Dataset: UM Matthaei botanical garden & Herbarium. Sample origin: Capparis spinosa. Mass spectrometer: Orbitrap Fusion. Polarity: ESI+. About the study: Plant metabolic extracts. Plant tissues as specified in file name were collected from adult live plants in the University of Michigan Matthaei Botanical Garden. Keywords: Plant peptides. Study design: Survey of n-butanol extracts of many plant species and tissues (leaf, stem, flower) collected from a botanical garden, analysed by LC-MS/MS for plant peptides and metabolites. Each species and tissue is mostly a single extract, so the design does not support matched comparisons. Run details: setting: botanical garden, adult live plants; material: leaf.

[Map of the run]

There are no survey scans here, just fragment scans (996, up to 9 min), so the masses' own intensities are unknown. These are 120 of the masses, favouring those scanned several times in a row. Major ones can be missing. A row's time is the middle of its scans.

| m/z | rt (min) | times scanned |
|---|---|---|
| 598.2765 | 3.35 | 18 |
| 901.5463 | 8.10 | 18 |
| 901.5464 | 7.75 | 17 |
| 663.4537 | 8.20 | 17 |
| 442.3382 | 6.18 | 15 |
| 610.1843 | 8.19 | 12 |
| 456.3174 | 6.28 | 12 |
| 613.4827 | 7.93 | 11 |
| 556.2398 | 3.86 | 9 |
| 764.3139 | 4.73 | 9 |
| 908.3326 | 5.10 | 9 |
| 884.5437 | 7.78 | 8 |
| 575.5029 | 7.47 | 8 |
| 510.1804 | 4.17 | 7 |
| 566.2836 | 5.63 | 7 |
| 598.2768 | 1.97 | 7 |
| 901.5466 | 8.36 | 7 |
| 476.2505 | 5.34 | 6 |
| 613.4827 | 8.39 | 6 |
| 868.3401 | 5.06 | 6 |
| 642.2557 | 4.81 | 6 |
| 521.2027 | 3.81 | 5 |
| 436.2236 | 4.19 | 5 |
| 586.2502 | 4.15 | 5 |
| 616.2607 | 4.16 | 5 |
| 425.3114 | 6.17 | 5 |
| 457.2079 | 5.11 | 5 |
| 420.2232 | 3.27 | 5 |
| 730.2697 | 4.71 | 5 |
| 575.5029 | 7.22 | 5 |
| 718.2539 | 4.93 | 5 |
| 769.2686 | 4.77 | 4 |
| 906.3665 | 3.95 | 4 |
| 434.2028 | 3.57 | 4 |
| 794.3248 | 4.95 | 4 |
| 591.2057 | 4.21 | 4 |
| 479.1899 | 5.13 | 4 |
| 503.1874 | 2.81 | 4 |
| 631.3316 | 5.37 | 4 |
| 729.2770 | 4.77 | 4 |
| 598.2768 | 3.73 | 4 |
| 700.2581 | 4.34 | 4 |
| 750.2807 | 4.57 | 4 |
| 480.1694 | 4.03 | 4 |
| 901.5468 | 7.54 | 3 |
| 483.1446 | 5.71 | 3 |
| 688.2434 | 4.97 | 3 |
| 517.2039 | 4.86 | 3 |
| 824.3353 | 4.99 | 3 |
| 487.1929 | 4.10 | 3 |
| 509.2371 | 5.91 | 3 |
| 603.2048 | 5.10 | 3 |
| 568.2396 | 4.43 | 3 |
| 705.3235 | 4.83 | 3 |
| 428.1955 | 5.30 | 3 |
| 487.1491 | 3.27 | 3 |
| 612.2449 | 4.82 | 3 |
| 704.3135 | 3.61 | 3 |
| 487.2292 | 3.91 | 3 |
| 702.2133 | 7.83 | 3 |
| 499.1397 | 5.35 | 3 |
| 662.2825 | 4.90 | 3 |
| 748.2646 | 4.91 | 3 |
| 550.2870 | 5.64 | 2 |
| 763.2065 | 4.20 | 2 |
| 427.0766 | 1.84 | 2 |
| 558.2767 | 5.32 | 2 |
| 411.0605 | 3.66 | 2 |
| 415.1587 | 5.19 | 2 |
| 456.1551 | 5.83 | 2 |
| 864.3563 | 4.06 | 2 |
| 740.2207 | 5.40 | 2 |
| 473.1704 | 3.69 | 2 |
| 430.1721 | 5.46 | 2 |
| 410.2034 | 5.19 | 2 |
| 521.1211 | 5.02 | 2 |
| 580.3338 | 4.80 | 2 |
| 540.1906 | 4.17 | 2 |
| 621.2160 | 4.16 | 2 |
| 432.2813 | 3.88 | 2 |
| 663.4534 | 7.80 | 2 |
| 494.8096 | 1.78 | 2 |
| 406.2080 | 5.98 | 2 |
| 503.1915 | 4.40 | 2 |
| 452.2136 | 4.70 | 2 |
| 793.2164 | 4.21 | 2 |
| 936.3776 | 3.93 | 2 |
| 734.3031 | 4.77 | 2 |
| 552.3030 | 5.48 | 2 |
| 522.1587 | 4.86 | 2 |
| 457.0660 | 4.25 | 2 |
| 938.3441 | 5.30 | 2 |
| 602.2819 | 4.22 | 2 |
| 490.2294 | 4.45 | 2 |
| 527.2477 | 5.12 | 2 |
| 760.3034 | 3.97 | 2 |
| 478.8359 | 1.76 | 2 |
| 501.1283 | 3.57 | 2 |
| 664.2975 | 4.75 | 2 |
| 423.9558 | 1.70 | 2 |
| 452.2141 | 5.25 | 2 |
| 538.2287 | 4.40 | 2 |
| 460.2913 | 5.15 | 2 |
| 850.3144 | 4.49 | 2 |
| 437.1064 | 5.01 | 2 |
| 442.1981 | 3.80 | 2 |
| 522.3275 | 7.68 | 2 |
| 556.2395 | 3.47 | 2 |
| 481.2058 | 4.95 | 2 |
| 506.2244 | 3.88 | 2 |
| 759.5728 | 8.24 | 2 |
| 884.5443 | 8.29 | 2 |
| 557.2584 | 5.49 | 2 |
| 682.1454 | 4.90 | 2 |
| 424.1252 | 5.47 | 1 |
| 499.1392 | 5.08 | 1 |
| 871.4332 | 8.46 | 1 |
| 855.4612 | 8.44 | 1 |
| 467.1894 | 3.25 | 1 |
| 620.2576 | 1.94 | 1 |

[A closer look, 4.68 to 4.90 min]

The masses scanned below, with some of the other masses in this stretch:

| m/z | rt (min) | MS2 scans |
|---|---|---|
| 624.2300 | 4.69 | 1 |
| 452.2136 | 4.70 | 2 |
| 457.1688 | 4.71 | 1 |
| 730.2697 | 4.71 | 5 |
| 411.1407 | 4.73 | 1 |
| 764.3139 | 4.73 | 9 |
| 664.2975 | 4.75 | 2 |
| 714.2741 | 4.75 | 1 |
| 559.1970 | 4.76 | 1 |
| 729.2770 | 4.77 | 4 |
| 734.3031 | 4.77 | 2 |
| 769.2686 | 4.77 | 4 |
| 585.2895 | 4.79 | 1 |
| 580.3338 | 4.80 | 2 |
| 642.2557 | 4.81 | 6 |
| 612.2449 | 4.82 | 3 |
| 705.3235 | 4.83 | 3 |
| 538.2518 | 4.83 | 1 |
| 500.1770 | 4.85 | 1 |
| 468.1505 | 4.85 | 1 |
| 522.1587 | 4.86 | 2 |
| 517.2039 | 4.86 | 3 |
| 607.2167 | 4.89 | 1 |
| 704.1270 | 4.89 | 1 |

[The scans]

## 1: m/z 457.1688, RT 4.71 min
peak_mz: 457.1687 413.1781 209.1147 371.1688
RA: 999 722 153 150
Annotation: Likely formula C19H30O11 ([M+Na]+, ion C19H30NaO11+). Confidence 0.91.
Peaks:
- 209.1147 = C10H18NaO3+
- 371.1688 = C16H28NaO8+
- 413.1781 = C18H30NaO9+
- 457.1687 = C19H30NaO11+ precursor

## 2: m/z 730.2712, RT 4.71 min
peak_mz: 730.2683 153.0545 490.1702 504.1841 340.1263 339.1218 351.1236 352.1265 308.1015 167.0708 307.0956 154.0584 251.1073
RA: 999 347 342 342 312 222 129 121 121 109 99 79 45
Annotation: Low-mass fragments fit 167.0708 C9H11O3+, 153.0545 C8H9O3+. No formula scored well. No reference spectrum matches.

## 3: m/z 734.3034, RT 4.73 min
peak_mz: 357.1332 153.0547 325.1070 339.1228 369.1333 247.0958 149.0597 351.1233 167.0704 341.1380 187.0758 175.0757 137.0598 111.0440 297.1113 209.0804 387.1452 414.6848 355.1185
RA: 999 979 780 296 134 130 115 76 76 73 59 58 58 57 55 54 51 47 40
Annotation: Likely formula C36H44O15 ([M+NH4]+, ion C36H48NO15+). A better scan would help confirm this. Confidence 0.85.
Peaks:
- 111.0440 = C6H7O2+
- 137.0598 = C8H9O2+
- 149.0597 = C9H9O2+
- 153.0547 = C8H9O3+
- 167.0704 = C9H11O3+
- 175.0757 = C11H11O2+
- 187.0758 = C12H11O2+
- 209.0804 = C11H13O4+
- 247.0958 = C14H15O4+
- 297.1113 = C18H17O4+
- 325.1070 = C19H17O5+
- 339.1228 = C20H19O5+
- 341.1380 = C20H21O5+
- 351.1233 = C21H19O5+
- 355.1185 = C20H19O6+
- 357.1332 = C20H21O6+
- 369.1333 = C21H21O6+
- 387.1452 = C21H23O7+

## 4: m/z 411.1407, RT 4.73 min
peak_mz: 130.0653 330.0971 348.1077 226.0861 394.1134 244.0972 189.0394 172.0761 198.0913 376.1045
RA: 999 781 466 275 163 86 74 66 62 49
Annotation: Likely formula C18H19NO9 ([M+NH4]+, ion C18H23N2O9+). Confidence 0.99.
Peaks:
- 130.0653 = C9H8N+
- 172.0761 = C11H10NO+
- 189.0394 = C7H9O6+
- 198.0913 = C13H12NO+
- 226.0861 = C14H12NO2+
- 244.0972 = C14H14NO3+
- 330.0971 = C17H16NO6+
- 348.1077 = C17H18NO7+
- 376.1045 = C18H18NO8+
- 394.1134 = C18H20NO9+

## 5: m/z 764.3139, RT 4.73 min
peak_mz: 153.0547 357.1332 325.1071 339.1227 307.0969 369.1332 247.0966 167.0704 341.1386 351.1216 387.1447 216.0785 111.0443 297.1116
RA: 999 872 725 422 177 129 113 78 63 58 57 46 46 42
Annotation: Tentatively COc1cc(C(O)C(CO)Oc2c(OC)cc(C3Oc4c(OC)cc(C=CCO)cc4C3COC3OC(CO)C(O)C(O)C3O)cc2OC)ccc1O or a related isomer (C37H46O16, [M+NH4]+). Confidence 0.50. Class: 2-arylbenzofuran flavonoids.
Peaks:
- 111.0443 = C6H7O2+
- 153.0547 = C8H9O3+
- 167.0704 = C9H11O3+
- 247.0966 = C14H15O4+
- 297.1116 = C18H17O4+
- 307.0969 = C19H15O4+
- 325.1071 = C19H17O5+
- 339.1227 = C20H19O5+
- 341.1386 = C20H21O5+
- 351.1216 = C21H19O5+
- 357.1332 = C20H21O6+
- 369.1332 = C21H21O6+
- 387.1447 = C21H23O7+
Structure candidates for C37H46O16 [M+NH4]+, most likely first:
- COc1cc(C(O)C(CO)Oc2c(OC)cc(C3Oc4c(OC)cc(C=CCO)cc4C3COC3OC(CO)C(O)C(O)C3O)cc2OC)ccc1O 0.13
- COc1cc(C(O)C(CO)Oc2c(OC)cc(C3Oc4c(OC)cc(C=CCO)cc4C3CO)cc2OC)ccc1OC1OC(CO)C(O)C(O)C1O (in silico) 0.03
- other 0.84

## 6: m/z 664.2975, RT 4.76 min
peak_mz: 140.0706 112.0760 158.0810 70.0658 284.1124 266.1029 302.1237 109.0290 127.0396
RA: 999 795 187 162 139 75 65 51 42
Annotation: Best ion formula, uncertain: C34H42N5O9+. Another ion of the same compound would help confirm this. Confidence 0.56.
Peaks:
- 70.0658 = C4H8N+
- 109.0290 = C6H5O2+
- 112.0760 = C6H10NO+
- 127.0396 = C6H7O3+
- 140.0706 = C7H10NO2+
- 158.0810 = C7H12NO3+
- 284.1124 = C13H18NO6+
- 302.1237 = C13H20NO7+

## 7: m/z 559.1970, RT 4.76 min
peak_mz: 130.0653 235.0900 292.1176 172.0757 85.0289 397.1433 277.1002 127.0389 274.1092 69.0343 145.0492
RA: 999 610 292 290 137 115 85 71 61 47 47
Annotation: Neutral losses: C6H10O5 to 397.1433, C12H20O10 to 235.0900. Low-mass fragments fit 130.0653 C9H8N+, 127.0389 C6H7O3+, 85.0289 C4H5O2+. Possible markers: 130.0653 (indole methylene). No formula scored well. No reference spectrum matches.

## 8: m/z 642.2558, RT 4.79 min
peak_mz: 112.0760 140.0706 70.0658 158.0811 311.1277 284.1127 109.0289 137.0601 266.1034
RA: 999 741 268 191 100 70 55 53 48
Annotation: Best ion formula, uncertain: C33H40NO12+. Confidence 0.51.
Peaks:
- 70.0658 = C4H8N+
- 109.0289 = C6H5O2+
- 112.0760 = C6H10NO+
- 137.0601 = C8H9O2+
- 140.0706 = C7H10NO2+
- 158.0811 = C7H12NO3+
- 266.1034 = C13H16NO5+
- 284.1127 = C13H18NO6+
- 311.1277 = C19H19O4+

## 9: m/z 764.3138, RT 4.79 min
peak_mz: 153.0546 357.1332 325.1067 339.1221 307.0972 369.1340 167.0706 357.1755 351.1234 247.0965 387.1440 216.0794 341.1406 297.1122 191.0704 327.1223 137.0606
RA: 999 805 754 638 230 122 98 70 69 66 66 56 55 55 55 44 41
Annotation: Tentatively COc1cc(C(O)C(CO)Oc2c(OC)cc(C3Oc4c(OC)cc(C=CCO)cc4C3COC3OC(CO)C(O)C(O)C3O)cc2OC)ccc1O or a related isomer (C37H46O16, [M+NH4]+). Confidence 0.50.
Peaks:
- 137.0606 = C8H9O2+
- 153.0546 = C8H9O3+
- 167.0706 = C9H11O3+
- 191.0704 = C11H11O3+
- 247.0965 = C14H15O4+
- 297.1122 = C18H17O4+
- 307.0972 = C19H15O4+
- 325.1067 = C19H17O5+
- 327.1223 = C19H19O5+
- 339.1221 = C20H19O5+
- 351.1234 = C21H19O5+
- 357.1332 = C20H21O6+
- 357.1755 = C14H29O10+
- 369.1340 = C21H21O6+
- 387.1440 = C21H23O7+
Structure candidates for C37H46O16 [M+NH4]+, most likely first:
- COc1cc(C(O)C(CO)Oc2c(OC)cc(C3Oc4c(OC)cc(C=CCO)cc4C3COC3OC(CO)C(O)C(O)C3O)cc2OC)ccc1O 0.13
- COc1cc(C(O)C(CO)Oc2c(OC)cc(C3Oc4c(OC)cc(C=CCO)cc4C3CO)cc2OC)ccc1OC1OC(CO)C(O)C(O)C1O (in silico) 0.03
- other 0.84

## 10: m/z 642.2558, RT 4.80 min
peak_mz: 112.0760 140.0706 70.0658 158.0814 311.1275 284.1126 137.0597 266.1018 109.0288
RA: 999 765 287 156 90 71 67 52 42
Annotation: Best ion formula, uncertain: C33H40NO12+. Confidence 0.51.
Peaks:
- 70.0658 = C4H8N+
- 109.0288 = C6H5O2+
- 112.0760 = C6H10NO+
- 137.0597 = C8H9O2+
- 140.0706 = C7H10NO2+
- 158.0814 = C7H12NO3+
- 266.1018 = C13H16NO5+
- 284.1126 = C13H18NO6+
- 311.1275 = C19H19O4+

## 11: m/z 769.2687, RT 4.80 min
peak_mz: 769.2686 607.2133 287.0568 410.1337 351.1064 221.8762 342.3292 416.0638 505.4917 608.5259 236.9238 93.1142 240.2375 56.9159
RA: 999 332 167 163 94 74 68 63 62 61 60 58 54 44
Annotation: Elutes with scan 5, and together they fit one molecule, C37H46O16, as [M+NH4]+ there and [M+Na]+ here. Going by this scan only: Tentatively COc1cc(C2OC(c3cc(OC)c(OC(CO)C(O)c4ccc(OC5OC(CO)C(O)C(O)C5O)c(OC)c4)c(OC)c3)C3COCC23)ccc1O or a related isomer (C37H46O16, [M+Na]+). A better scan would help confirm this. Confidence 0.51.
Peaks:
- 410.1337 = C21H23NaO7+•
- 607.2133 = C31H36NaO11+
- 769.2686 = C37H46NaO16+ precursor

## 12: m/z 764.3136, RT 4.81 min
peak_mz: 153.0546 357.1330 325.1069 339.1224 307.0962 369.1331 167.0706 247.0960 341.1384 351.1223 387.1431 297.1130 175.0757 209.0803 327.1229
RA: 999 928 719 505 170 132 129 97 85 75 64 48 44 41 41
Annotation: Tentatively COc1cc(C(O)C(CO)Oc2c(OC)cc(C3Oc4c(OC)cc(C=CCO)cc4C3COC3OC(CO)C(O)C(O)C3O)cc2OC)ccc1O or a related isomer (C37H46O16, [M+NH4]+). Confidence 0.50. Class: 2-arylbenzofuran flavonoids.
Peaks:
- 153.0546 = C8H9O3+
- 167.0706 = C9H11O3+
- 175.0757 = C11H11O2+
- 209.0803 = C11H13O4+
- 247.0960 = C14H15O4+
- 297.1130 = C18H17O4+
- 307.0962 = C19H15O4+
- 325.1069 = C19H17O5+
- 327.1229 = C19H19O5+
- 339.1224 = C20H19O5+
- 341.1384 = C20H21O5+
- 351.1223 = C21H19O5+
- 357.1330 = C20H21O6+
- 369.1331 = C21H21O6+
- 387.1431 = C21H23O7+
Structure candidates for C37H46O16 [M+NH4]+, most likely first:
- COc1cc(C(O)C(CO)Oc2c(OC)cc(C3Oc4c(OC)cc(C=CCO)cc4C3COC3OC(CO)C(O)C(O)C3O)cc2OC)ccc1O 0.13
- COc1cc(C(O)C(CO)Oc2c(OC)cc(C3Oc4c(OC)cc(C=CCO)cc4C3CO)cc2OC)ccc1OC1OC(CO)C(O)C(O)C1O (in silico) 0.03
- other 0.84

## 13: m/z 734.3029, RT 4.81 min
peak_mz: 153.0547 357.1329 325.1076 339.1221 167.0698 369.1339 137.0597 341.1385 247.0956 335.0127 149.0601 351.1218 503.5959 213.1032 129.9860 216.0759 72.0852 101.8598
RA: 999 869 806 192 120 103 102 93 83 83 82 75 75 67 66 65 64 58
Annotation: Likely formula C36H44O15 ([M+NH4]+, ion C36H48NO15+). A better scan would help confirm this. Confidence 0.86.
Peaks:
- 137.0597 = C8H9O2+
- 149.0601 = C9H9O2+
- 153.0547 = C8H9O3+
- 167.0698 = C9H11O3+
- 325.1076 = C19H17O5+
- 339.1221 = C20H19O5+
- 341.1385 = C20H21O5+
- 351.1218 = C21H19O5+
- 357.1329 = C20H21O6+
- 369.1339 = C21H21O6+

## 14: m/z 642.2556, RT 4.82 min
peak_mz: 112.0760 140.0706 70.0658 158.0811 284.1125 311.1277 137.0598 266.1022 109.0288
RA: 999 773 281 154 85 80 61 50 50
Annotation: Best ion formula, uncertain: C33H40NO12+. Confidence 0.51.
Peaks:
- 70.0658 = C4H8N+
- 109.0288 = C6H5O2+
- 112.0760 = C6H10NO+
- 137.0598 = C8H9O2+
- 140.0706 = C7H10NO2+
- 158.0811 = C7H12NO3+
- 266.1022 = C13H16NO5+
- 284.1125 = C13H18NO6+
- 311.1277 = C19H19O4+

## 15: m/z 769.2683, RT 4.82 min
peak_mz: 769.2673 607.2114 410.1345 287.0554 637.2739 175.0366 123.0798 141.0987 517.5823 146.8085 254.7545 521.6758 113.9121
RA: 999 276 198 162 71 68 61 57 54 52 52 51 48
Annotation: Comes out with scan 5, and together they fit one molecule, C37H46O16, as [M+NH4]+ there and [M+Na]+ here. So this ion is probably C37H46NaO16+.

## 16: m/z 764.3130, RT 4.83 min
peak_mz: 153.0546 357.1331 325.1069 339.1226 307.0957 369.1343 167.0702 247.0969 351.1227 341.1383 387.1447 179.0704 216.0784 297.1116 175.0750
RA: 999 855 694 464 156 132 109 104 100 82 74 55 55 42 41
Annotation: Tentatively COc1cc(C(O)C(CO)Oc2c(OC)cc(C3Oc4c(OC)cc(C=CCO)cc4C3COC3OC(CO)C(O)C(O)C3O)cc2OC)ccc1O or a related isomer (C37H46O16, [M+NH4]+). Confidence 0.50.
Peaks:
- 153.0546 = C8H9O3+
- 167.0702 = C9H11O3+
- 175.0750 = C11H11O2+
- 179.0704 = C10H11O3+
- 247.0969 = C14H15O4+
- 297.1116 = C18H17O4+
- 307.0957 = C19H15O4+
- 325.1069 = C19H17O5+
- 339.1226 = C20H19O5+
- 341.1383 = C20H21O5+
- 351.1227 = C21H19O5+
- 357.1331 = C20H21O6+
- 369.1343 = C21H21O6+
- 387.1447 = C21H23O7+
Structure candidates for C37H46O16 [M+NH4]+, most likely first:
- COc1cc(C(O)C(CO)Oc2c(OC)cc(C3Oc4c(OC)cc(C=CCO)cc4C3COC3OC(CO)C(O)C(O)C3O)cc2OC)ccc1O 0.13
- COc1cc(C(O)C(CO)Oc2c(OC)cc(C3Oc4c(OC)cc(C=CCO)cc4C3CO)cc2OC)ccc1OC1OC(CO)C(O)C(O)C1O (in silico) 0.03
- other 0.84

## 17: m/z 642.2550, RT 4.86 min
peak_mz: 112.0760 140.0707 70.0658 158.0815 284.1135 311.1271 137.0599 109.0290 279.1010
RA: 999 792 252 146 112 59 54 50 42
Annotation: Best ion formula, uncertain: C33H40NO12+. Confidence 0.51.
Peaks:
- 70.0658 = C4H8N+
- 109.0290 = C6H5O2+
- 112.0760 = C6H10NO+
- 137.0599 = C8H9O2+
- 140.0707 = C7H10NO2+
- 158.0815 = C7H12NO3+
- 279.1010 = C18H15O3+
- 284.1135 = C13H18NO6+
- 311.1271 = C19H19O4+

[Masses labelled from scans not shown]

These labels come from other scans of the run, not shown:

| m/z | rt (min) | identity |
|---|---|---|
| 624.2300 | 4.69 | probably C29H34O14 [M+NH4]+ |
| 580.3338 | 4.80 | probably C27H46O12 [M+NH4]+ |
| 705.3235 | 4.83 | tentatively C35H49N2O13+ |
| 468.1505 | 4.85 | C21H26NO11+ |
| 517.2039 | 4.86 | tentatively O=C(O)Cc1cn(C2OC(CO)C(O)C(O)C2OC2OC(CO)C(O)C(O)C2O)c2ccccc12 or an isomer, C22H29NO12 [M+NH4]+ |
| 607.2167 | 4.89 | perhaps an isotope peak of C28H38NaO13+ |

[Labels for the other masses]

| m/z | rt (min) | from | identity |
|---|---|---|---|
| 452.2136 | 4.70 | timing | probably [M+NH4]+ of the molecule that gives 457.1688 (C19H30O11) |
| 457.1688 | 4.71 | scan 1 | probably C19H30O11 [M+Na]+ |
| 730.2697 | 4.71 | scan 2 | no label |
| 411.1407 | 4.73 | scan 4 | probably C18H19NO9 [M+NH4]+ |
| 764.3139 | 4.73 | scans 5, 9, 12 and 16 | tentatively COc1cc(C(O)C(CO)Oc2c(OC)cc(C3Oc4c(OC)cc(C=CCO)cc4C3COC3OC(CO)C(O)C(O)C3O)cc2OC)ccc1O or an isomer, C37H46O16 [M+NH4]+ |
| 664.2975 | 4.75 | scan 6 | tentatively C34H42N5O9+ |
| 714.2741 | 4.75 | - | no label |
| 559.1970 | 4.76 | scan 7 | no label |
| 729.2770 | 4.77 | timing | probably [M+H-H2O]+ of the molecule that gives 764.3139 (C37H46O16) |
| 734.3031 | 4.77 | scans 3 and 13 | probably C36H44O15 [M+NH4]+ |
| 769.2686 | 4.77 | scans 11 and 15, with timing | tentatively COc1cc(C2OC(c3cc(OC)c(OC(CO)C(O)c4ccc(OC5OC(CO)C(O)C(O)C5O)c(OC)c4)c(OC)c3)C3COCC23)ccc1O or an isomer, C37H46O16 [M+Na]+, though it may just be [M+Na]+ of the molecule that gives 764.3139 (C37H46O16) |
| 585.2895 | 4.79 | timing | probably [M+Na]+ of the molecule that gives 580.3338 (C27H46O12) |
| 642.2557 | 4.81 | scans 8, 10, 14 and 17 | tentatively C33H40NO12+ |
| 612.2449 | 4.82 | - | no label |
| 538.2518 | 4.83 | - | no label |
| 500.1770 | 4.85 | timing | probably [M+H]+ of the molecule that gives 517.2039 (C22H29NO12) |
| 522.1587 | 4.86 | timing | probably [M+Na]+ of the molecule that gives 517.2039 (C22H29NO12) |
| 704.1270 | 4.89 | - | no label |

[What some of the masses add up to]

- At 4.71 min, 2 masses probably come from one molecule, C19H30O11: 457.1688 [M+Na]+ and 452.2136 [M+NH4]+.
- At 4.73 min, 2 masses probably come from one molecule, tentatively COc1cc(C(O)C(CO)Oc2c(OC)cc(C3Oc4c(OC)cc(C=CCO)cc4C3COC3OC(CO)C(O)C(O)C3O)cc2OC)ccc1O or an isomer (C37H46O16): 764.3139 [M+NH4]+ and 729.2770 [M+H-H2O]+.
- At 4.80 min, 2 masses probably come from one molecule, C27H46O12: 580.3338 [M+NH4]+ and 585.2895 [M+Na]+.
- At 4.86 min, 3 masses probably come from one molecule, tentatively O=C(O)Cc1cn(C2OC(CO)C(O)C(O)C2OC2OC(CO)C(O)C(O)C2O)c2ccccc12 or an isomer (C22H29NO12): 517.2039 [M+NH4]+, 500.1770 [M+H]+ and 522.1587 [M+Na]+.